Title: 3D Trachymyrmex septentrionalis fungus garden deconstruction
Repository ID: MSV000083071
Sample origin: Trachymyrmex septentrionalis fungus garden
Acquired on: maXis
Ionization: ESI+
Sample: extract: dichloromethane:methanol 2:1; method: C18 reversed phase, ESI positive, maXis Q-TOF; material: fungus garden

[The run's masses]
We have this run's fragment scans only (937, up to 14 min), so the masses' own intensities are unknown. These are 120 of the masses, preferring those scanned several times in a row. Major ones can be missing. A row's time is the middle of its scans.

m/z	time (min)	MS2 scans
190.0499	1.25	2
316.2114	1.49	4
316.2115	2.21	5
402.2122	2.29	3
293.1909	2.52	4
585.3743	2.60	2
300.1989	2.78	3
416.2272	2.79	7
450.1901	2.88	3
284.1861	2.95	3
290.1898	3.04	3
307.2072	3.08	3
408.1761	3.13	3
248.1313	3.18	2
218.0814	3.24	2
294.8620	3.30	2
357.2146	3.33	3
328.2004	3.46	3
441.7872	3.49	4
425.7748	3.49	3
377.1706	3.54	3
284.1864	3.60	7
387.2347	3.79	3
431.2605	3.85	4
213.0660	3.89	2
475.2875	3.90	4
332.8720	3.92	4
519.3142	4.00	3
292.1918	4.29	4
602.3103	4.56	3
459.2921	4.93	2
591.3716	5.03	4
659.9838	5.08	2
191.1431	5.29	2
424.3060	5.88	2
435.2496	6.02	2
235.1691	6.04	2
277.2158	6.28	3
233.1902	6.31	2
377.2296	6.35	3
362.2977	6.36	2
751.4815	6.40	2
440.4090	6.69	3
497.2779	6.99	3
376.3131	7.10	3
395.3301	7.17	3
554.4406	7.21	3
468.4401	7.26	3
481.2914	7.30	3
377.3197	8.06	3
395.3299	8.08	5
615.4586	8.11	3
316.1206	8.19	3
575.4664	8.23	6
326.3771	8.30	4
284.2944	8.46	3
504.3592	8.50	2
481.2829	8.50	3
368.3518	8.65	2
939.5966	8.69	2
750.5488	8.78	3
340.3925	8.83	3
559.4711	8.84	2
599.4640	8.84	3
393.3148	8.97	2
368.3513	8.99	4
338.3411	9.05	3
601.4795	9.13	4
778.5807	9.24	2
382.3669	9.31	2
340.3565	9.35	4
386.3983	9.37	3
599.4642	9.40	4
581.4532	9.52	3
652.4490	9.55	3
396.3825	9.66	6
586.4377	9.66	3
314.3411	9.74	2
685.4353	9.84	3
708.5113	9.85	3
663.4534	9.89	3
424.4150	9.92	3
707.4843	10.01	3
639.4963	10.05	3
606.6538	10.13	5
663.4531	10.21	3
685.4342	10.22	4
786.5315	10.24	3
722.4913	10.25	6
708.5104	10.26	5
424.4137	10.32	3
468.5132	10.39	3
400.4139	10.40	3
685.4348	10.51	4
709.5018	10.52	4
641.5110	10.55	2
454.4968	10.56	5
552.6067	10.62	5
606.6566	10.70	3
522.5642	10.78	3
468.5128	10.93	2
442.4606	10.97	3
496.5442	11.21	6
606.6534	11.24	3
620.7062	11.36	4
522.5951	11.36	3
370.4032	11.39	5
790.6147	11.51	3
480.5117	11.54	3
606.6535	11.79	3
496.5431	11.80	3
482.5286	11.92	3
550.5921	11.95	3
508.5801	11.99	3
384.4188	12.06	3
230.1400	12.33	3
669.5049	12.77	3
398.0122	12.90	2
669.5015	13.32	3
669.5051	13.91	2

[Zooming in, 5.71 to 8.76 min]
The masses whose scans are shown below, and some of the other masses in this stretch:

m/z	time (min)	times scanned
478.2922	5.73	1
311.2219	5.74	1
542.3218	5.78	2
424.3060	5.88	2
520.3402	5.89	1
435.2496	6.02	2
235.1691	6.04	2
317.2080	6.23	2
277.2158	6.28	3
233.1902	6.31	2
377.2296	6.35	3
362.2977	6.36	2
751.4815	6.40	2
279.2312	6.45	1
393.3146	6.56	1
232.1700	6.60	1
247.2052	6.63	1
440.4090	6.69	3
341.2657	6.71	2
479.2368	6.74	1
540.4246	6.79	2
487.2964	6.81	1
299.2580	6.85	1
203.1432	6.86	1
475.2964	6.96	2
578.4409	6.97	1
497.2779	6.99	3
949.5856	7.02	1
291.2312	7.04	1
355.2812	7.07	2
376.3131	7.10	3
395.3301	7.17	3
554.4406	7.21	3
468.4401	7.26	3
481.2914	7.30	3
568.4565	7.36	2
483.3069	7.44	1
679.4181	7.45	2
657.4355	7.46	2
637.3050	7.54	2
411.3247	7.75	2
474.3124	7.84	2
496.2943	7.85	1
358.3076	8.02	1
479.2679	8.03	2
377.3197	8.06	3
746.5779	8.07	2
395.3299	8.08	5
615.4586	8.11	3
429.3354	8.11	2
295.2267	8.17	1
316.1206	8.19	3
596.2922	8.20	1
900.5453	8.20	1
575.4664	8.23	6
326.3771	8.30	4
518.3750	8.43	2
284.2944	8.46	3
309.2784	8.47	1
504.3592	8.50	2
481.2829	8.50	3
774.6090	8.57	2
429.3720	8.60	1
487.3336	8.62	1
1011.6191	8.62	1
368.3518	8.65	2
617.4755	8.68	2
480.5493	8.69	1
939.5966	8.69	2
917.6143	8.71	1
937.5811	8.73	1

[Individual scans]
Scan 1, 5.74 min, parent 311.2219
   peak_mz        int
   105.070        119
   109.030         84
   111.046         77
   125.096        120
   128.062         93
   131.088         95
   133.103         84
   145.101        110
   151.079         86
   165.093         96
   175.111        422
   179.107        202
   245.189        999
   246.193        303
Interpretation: Ion C18H31O4+, likely [M+H]+ of C18H30O4; structure open. Estimated probability 0.77.
Annotated peaks: 105.070 C8H9+; 125.096 C8H13O+; 145.101 C11H13+; 179.107 C11H15O2+; 245.189 C17H25O+

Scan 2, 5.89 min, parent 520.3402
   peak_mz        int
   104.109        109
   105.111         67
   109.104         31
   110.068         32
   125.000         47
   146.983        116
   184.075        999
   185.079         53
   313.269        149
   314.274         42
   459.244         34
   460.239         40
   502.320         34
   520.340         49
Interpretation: A weak lead: LPC 18:2, C26H50NO7P, [M+H]+. This scan alone may not settle the call. Estimated probability 0.51.
Annotated peaks: 125.000 C2H6O4P+; 184.075 C5H15NO4P+; 520.340 C26H51NO7P+ (precursor)

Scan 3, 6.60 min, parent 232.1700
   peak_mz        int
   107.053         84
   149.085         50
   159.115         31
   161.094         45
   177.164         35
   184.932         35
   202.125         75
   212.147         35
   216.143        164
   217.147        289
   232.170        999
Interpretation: Composition C15H22NO+; not identified further. This scan alone may not settle the call. Estimated probability 0.96.
Annotated peaks: 149.085 C9H11NO+•; 177.164 C13H21+ (loss of C2HNO); 202.125 C13H16NO+ (loss of C2H6); 217.147 C14H19NO+•; 232.170 C15H22NO+ (precursor)
Chance of each structure for C15H23NO2 [M+H-H2O]+: 0.15 N,O-Desmethyltramadol, CN(C)CC1CCCCC1(O)c1cccc(O)c1; 0.85 none of these

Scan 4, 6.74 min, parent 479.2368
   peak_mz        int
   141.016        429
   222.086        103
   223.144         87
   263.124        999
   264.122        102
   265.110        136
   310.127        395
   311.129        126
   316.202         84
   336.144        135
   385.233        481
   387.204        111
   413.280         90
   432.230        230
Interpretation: Ion C22H36N2NaO8+, likely [M+Na]+ of C22H36N2O8; structure open. This scan alone may not settle the call. Estimated probability 0.86.
Annotated peaks: 141.016 C4H6NaO4+; 310.127 C13H21NNaO6+; 387.204 C19H31O8+ (loss of C3H5N2Na)

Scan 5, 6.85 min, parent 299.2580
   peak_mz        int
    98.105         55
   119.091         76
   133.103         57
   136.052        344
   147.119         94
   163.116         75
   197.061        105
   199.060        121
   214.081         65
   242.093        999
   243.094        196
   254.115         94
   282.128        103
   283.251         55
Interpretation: Best ion formula, uncertain: C18H35O3+. Some main peaks are unassigned, so the spectrum may be mixed.

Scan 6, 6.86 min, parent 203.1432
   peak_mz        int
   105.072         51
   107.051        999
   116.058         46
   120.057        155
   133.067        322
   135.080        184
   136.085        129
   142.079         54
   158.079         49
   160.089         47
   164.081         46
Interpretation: Best ion formula, uncertain: C14H19O+. This scan alone may not settle the call. Some main peaks are unassigned, so the spectrum may be mixed.

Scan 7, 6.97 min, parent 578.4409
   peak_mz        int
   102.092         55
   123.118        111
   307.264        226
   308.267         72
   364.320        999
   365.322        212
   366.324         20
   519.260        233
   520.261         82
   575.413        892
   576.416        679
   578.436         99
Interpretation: Small ions: 123.118 C9H15+, 102.092 C5H12NO+. No formula scored well. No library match.

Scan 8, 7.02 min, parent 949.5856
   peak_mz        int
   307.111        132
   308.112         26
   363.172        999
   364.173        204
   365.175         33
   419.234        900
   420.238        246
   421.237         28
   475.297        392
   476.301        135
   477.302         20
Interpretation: Best ion formula, uncertain: C56H87O8P2+. Estimated probability 0.68.
Annotated peaks: 307.111 C16H20O4P+

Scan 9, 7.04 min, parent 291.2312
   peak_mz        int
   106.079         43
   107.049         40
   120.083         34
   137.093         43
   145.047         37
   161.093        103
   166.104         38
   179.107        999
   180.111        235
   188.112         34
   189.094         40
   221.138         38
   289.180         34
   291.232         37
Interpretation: Best ion formula, uncertain: C19H31O2+. This scan alone may not settle the call. Estimated probability 0.70.
Annotated peaks: 107.049 C7H7O+; 179.107 C11H15O2+; 291.232 C19H31O2+ (precursor)
Chance of each structure for C19H30O2 [M+H]+: 0.08 octyl 4-butylbenzoate, CCCCCCCCOC(=O)c1ccc(CCCC)cc1; 0.05 octyl 4-tert-butylbenzoate, CCCCCCCCOC(=O)c1ccc(C(C)(C)C)cc1; 0.87 none of these

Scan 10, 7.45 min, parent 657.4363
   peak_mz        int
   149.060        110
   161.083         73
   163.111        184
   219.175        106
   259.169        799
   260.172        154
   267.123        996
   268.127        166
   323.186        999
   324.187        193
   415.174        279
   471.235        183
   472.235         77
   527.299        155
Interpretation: [M+H]+ of C39H60O8; best candidate, uncertain: CC(C)(C)c1cc(CCC(=O)OCC(CO)(CO)COC(=O)CCc2cc(C(C)(C)C)c(O)c(C(C)(C)C)c2)cc(C(C)(C)C)c1O. Estimated probability 0.63. Likely class: Benzene and substituted derivatives.
Annotated peaks: 149.060 C9H9O2+; 219.175 C15H23O+; 259.169 C17H23O2+; 267.123 C14H19O5+; 323.186 C18H27O5+; 415.174 C23H27O7+; 527.299 C31H43O7+
Chance of each structure for C39H60O8 [M+H]+: 0.63 CC(C)(C)c1cc(CCC(=O)OCC(CO)(CO)COC(=O)CCc2cc(C(C)(C)C)c(O)c(C(C)(C)C)c2)cc(C(C)(C)C)c1O; 0.07 CC(C)(C)c1cc(CCC(=O)OCC(C)(COC(=O)CCc2cc(C(C)(C)C)c(O)c(C(C)(C)C)c2)C(O)O)cc(C(C)(C)C)c1O; 0.30 none of these

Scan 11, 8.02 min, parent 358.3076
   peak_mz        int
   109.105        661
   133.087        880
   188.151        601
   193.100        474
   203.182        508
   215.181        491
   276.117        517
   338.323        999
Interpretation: Composition C22H41NNaO+; not identified further. Another ion of the same compound would help confirm this.

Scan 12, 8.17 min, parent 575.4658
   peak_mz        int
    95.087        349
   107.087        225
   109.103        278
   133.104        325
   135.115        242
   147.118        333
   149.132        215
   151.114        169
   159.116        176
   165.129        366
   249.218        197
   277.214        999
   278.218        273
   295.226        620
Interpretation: Best ion formula, uncertain: C36H63O5+. This scan alone may not settle the call.

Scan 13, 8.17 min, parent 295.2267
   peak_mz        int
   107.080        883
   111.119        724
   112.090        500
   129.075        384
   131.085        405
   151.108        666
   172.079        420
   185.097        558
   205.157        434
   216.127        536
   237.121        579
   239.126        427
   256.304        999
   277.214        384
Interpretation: Best ion formula, uncertain: C18H31O3+. Some main peaks are unassigned, so the spectrum may be mixed.

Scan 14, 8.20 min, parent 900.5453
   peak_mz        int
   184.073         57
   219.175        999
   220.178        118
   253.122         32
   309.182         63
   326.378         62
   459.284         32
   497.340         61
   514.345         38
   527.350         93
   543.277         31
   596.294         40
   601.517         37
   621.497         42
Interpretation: Best ion formula, uncertain: C50H78NO13+. Estimated probability 0.59.
Annotated peaks: 219.175 C15H23O+; 326.378 C22H48N+; 621.497 C34H69O9+

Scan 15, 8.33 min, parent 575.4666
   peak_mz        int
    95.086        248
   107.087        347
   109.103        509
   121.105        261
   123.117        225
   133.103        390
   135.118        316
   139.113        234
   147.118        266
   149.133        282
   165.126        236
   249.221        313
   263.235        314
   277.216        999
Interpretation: Best ion formula, uncertain: C36H63O5+. This scan alone may not settle the call. Estimated probability 0.76.
Annotated peaks: 95.086 C7H11+; 123.117 C9H15+; 135.118 C10H15+; 139.113 C9H15O+; 149.133 C11H17+; 249.221 C17H29O+; 277.216 C18H29O2+

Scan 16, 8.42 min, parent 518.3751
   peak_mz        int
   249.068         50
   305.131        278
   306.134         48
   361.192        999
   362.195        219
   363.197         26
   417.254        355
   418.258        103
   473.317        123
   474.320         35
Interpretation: Ranked ion formulas (unconfirmed): C31H53NO3P+, score 0.10. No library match.

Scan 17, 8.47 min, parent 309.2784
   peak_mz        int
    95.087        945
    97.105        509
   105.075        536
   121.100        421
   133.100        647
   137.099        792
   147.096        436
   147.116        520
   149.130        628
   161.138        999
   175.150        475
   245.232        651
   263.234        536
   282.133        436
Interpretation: Composition C20H37O2+; not identified further. Some main peaks are unassigned, so the spectrum may be mixed.

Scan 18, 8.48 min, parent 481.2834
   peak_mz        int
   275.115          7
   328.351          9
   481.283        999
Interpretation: Composition C28H43NaO3P+; not identified further. Another ion of the same compound would help confirm this.

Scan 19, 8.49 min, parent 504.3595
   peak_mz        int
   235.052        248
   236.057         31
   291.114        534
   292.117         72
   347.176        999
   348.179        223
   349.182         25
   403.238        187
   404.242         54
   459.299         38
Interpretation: Best ion formula, uncertain: C30H51NO3P+. This scan alone may not settle the call.

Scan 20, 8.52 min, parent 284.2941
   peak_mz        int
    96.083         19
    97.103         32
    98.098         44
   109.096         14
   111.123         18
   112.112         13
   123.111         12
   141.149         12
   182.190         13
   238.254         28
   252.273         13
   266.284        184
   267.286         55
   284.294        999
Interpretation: Ion C18H38NO+, likely [M+H]+ of C18H37NO; structure open. This scan alone may not settle the call. Estimated probability 0.84.
Annotated peaks: 112.112 C7H14N+; 182.190 C12H24N+; 238.254 C16H32N+ (loss of C2H6O); 266.284 C18H36N+ (loss of H2O); 284.294 C18H38NO+ (precursor)

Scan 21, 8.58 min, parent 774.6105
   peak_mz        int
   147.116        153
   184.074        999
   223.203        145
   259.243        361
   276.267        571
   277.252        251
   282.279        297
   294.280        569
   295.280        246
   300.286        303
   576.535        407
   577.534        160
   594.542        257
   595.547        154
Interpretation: No formula scored well. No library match.

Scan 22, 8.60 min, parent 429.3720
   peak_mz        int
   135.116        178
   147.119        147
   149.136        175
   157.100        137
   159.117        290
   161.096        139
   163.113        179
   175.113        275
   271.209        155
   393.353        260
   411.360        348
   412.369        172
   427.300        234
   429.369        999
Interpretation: Mass differences fit 2 H2O to 393.353. Small ions: 163.113 C11H15O+, 159.117 C12H15+. No formula scored well. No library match.

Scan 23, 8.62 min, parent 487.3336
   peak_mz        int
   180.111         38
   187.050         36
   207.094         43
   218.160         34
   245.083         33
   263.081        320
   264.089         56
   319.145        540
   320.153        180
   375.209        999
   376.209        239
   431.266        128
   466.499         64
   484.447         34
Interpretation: Best ion formula, uncertain: C30H48O3P+. This scan alone may not settle the call.

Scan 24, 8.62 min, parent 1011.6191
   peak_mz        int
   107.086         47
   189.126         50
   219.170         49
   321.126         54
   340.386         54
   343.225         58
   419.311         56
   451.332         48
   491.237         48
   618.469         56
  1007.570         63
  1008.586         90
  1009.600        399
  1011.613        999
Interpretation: Small ions: 107.086 C8H11+. No formula scored well. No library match.

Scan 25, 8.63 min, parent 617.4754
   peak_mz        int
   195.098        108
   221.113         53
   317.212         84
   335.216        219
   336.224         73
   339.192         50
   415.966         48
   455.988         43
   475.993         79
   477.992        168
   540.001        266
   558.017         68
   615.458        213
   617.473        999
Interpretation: Best ion formula, uncertain: C36H66NaO6+. This scan alone may not settle the call.

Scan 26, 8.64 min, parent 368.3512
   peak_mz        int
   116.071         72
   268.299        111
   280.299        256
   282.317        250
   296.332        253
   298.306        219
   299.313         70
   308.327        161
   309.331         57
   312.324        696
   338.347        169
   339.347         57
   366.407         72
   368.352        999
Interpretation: Best ion formula, uncertain: C23H46NO2+. This scan alone may not settle the call.

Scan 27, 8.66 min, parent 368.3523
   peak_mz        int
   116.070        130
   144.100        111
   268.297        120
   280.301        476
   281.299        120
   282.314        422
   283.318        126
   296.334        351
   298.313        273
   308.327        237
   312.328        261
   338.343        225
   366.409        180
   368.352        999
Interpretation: Best ion formula, uncertain: C23H46NO2+. This scan alone may not settle the call.

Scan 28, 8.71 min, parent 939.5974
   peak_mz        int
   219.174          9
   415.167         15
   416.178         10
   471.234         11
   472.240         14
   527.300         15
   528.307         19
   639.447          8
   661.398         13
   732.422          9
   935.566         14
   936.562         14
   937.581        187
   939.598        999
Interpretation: Best ion formula, uncertain: C56H84NaO10+. Another ion of the same compound would help confirm this.

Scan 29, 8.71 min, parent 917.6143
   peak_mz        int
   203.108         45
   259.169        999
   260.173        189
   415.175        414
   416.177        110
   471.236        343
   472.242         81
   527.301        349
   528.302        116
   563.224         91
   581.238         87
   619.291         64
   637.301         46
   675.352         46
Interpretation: Likely CC(C)(C)c1cc(CCC(=O)OCC(CO)(COC(=O)CCc2cc(C(C)(C)C)c(O)c(C(C)(C)C)c2)COC(=O)CCc2cc(C(C)(C)C)c(O)c(C(C)(C)C)c2)cc(C(C)(C)C)c1O (C56H84O10, [M+H]+). Estimated probability 0.73.
Annotated peaks: 203.108 C13H15O2+; 259.169 C17H23O2+; 415.175 C23H27O7+; 527.301 C31H43O7+; 581.238 C32H37O10+; 619.291 C36H43O9+; 637.301 C36H45O10+; 675.352 C40H51O9+
Chance of each structure for C56H84O10 [M+H]+: 0.73 CC(C)(C)c1cc(CCC(=O)OCC(CO)(COC(=O)CCc2cc(C(C)(C)C)c(O)c(C(C)(C)C)c2)COC(=O)CCc2cc(C(C)(C)C)c(O)c(C(C)(C)C)c2)cc(C(C)(C)C)c1O; 0.27 none of these

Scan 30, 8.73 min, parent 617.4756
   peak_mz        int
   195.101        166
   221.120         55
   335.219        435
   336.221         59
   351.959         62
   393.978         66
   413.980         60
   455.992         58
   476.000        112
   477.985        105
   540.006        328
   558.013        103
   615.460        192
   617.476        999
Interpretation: Best ion formula, uncertain: C36H66NaO6+.

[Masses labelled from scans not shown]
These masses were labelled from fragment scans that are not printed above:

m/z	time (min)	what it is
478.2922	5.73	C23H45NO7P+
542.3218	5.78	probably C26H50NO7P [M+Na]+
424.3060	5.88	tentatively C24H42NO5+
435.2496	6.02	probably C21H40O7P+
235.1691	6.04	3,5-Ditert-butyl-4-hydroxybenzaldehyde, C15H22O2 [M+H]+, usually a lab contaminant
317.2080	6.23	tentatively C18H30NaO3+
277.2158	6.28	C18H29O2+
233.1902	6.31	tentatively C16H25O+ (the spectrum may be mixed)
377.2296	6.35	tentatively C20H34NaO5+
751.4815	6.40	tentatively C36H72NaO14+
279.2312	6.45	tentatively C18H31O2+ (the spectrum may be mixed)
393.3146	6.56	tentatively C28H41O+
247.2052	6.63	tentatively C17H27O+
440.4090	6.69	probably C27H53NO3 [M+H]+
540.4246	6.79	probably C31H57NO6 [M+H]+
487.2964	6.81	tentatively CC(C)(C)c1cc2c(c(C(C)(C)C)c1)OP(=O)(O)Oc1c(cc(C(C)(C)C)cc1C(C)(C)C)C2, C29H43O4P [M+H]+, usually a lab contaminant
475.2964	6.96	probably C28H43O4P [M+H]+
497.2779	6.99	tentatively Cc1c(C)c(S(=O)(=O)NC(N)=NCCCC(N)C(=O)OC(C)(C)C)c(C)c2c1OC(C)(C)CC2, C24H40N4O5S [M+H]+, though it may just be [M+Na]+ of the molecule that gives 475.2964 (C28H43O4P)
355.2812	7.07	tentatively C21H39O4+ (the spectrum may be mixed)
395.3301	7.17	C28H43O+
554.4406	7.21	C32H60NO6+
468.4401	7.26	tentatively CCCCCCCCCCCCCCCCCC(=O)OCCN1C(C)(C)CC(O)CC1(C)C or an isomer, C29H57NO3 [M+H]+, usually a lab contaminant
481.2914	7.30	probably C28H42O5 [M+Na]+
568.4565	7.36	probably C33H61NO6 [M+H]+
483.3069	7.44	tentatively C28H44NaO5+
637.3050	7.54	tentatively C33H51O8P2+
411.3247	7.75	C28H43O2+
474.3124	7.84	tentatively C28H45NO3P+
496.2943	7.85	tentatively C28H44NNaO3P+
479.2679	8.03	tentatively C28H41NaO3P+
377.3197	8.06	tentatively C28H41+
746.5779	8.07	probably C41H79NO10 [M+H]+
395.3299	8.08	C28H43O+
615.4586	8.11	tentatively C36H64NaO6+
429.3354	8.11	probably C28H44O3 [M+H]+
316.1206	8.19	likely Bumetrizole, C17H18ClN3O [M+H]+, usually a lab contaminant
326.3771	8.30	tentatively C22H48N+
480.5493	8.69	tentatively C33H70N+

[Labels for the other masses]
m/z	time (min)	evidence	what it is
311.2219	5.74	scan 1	probably C18H30O4 [M+H]+
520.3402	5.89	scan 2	tentatively LPC 18:2, C26H50NO7P [M+H]+
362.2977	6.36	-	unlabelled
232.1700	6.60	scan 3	probably C15H22NO+
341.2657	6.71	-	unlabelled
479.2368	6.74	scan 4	probably C22H36N2O8 [M+Na]+
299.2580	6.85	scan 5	tentatively C18H35O3+ (the spectrum may be mixed)
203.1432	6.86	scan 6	tentatively C14H19O+ (the spectrum may be mixed)
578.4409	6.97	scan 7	unlabelled
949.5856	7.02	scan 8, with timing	probably [2M+H]+ of the molecule that gives 475.2964 (C28H43O4P)
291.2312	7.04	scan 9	tentatively C19H31O2+
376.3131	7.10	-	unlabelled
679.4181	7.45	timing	probably [M+Na]+ of the molecule that gives 657.4355 (C39H60O8), usually a lab contaminant
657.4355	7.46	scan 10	tentatively CC(C)(C)c1cc(CCC(=O)OCC(CO)(CO)COC(=O)CCc2cc(C(C)(C)C)c(O)c(C(C)(C)C)c2)cc(C(C)(C)C)c1O, C39H60O8 [M+H]+, usually a lab contaminant
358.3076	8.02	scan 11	probably C22H41NNaO+
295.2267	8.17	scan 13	tentatively C18H31O3+ (the spectrum may be mixed)
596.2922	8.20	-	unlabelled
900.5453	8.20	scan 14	tentatively C50H78NO13+
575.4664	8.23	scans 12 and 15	tentatively C36H63O5+
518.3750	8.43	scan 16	unlabelled
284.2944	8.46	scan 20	probably C18H37NO [M+H]+
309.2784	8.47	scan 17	probably C20H37O2+ (the spectrum may be mixed)
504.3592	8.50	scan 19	tentatively C30H51NO3P+
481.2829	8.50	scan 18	probably C28H43NaO3P+
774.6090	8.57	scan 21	unlabelled
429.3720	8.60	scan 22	unlabelled
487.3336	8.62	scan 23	tentatively C30H48O3P+
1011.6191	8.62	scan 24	unlabelled
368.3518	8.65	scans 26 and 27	tentatively C23H46NO2+
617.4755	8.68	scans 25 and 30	tentatively C36H66NaO6+
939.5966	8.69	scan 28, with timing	probably [M+Na]+ of the molecule that gives 917.6143 (C56H84O10), usually a lab contaminant
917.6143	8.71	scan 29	likely CC(C)(C)c1cc(CCC(=O)OCC(CO)(COC(=O)CCc2cc(C(C)(C)C)c(O)c(C(C)(C)C)c2)COC(=O)CCc2cc(C(C)(C)C)c(O)c(C(C)(C)C)c2)cc(C(C)(C)C)c1O, C56H84O10 [M+H]+, usually a lab contaminant
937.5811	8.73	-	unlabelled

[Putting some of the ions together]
- At 6.96 min, 2 masses probably come from one molecule, C28H43O4P: 475.2964 [M+H]+ and 949.5856 [2M+H]+.
- At 7.46 min, 2 masses probably come from one molecule, tentatively CC(C)(C)c1cc(CCC(=O)OCC(CO)(CO)COC(=O)CCc2cc(C(C)(C)C)c(O)c(C(C)(C)C)c2)cc(C(C)(C)C)c1O (C39H60O8), usually a lab contaminant: 657.4355 [M+H]+ and 679.4181 [M+Na]+.
- At 8.71 min, 2 masses probably come from one molecule, likely CC(C)(C)c1cc(CCC(=O)OCC(CO)(COC(=O)CCc2cc(C(C)(C)C)c(O)c(C(C)(C)C)c2)COC(=O)CCc2cc(C(C)(C)C)c(O)c(C(C)(C)C)c2)cc(C(C)(C)C)c1O (C56H84O10), usually a lab contaminant: 917.6143 [M+H]+ and 939.5966 [M+Na]+.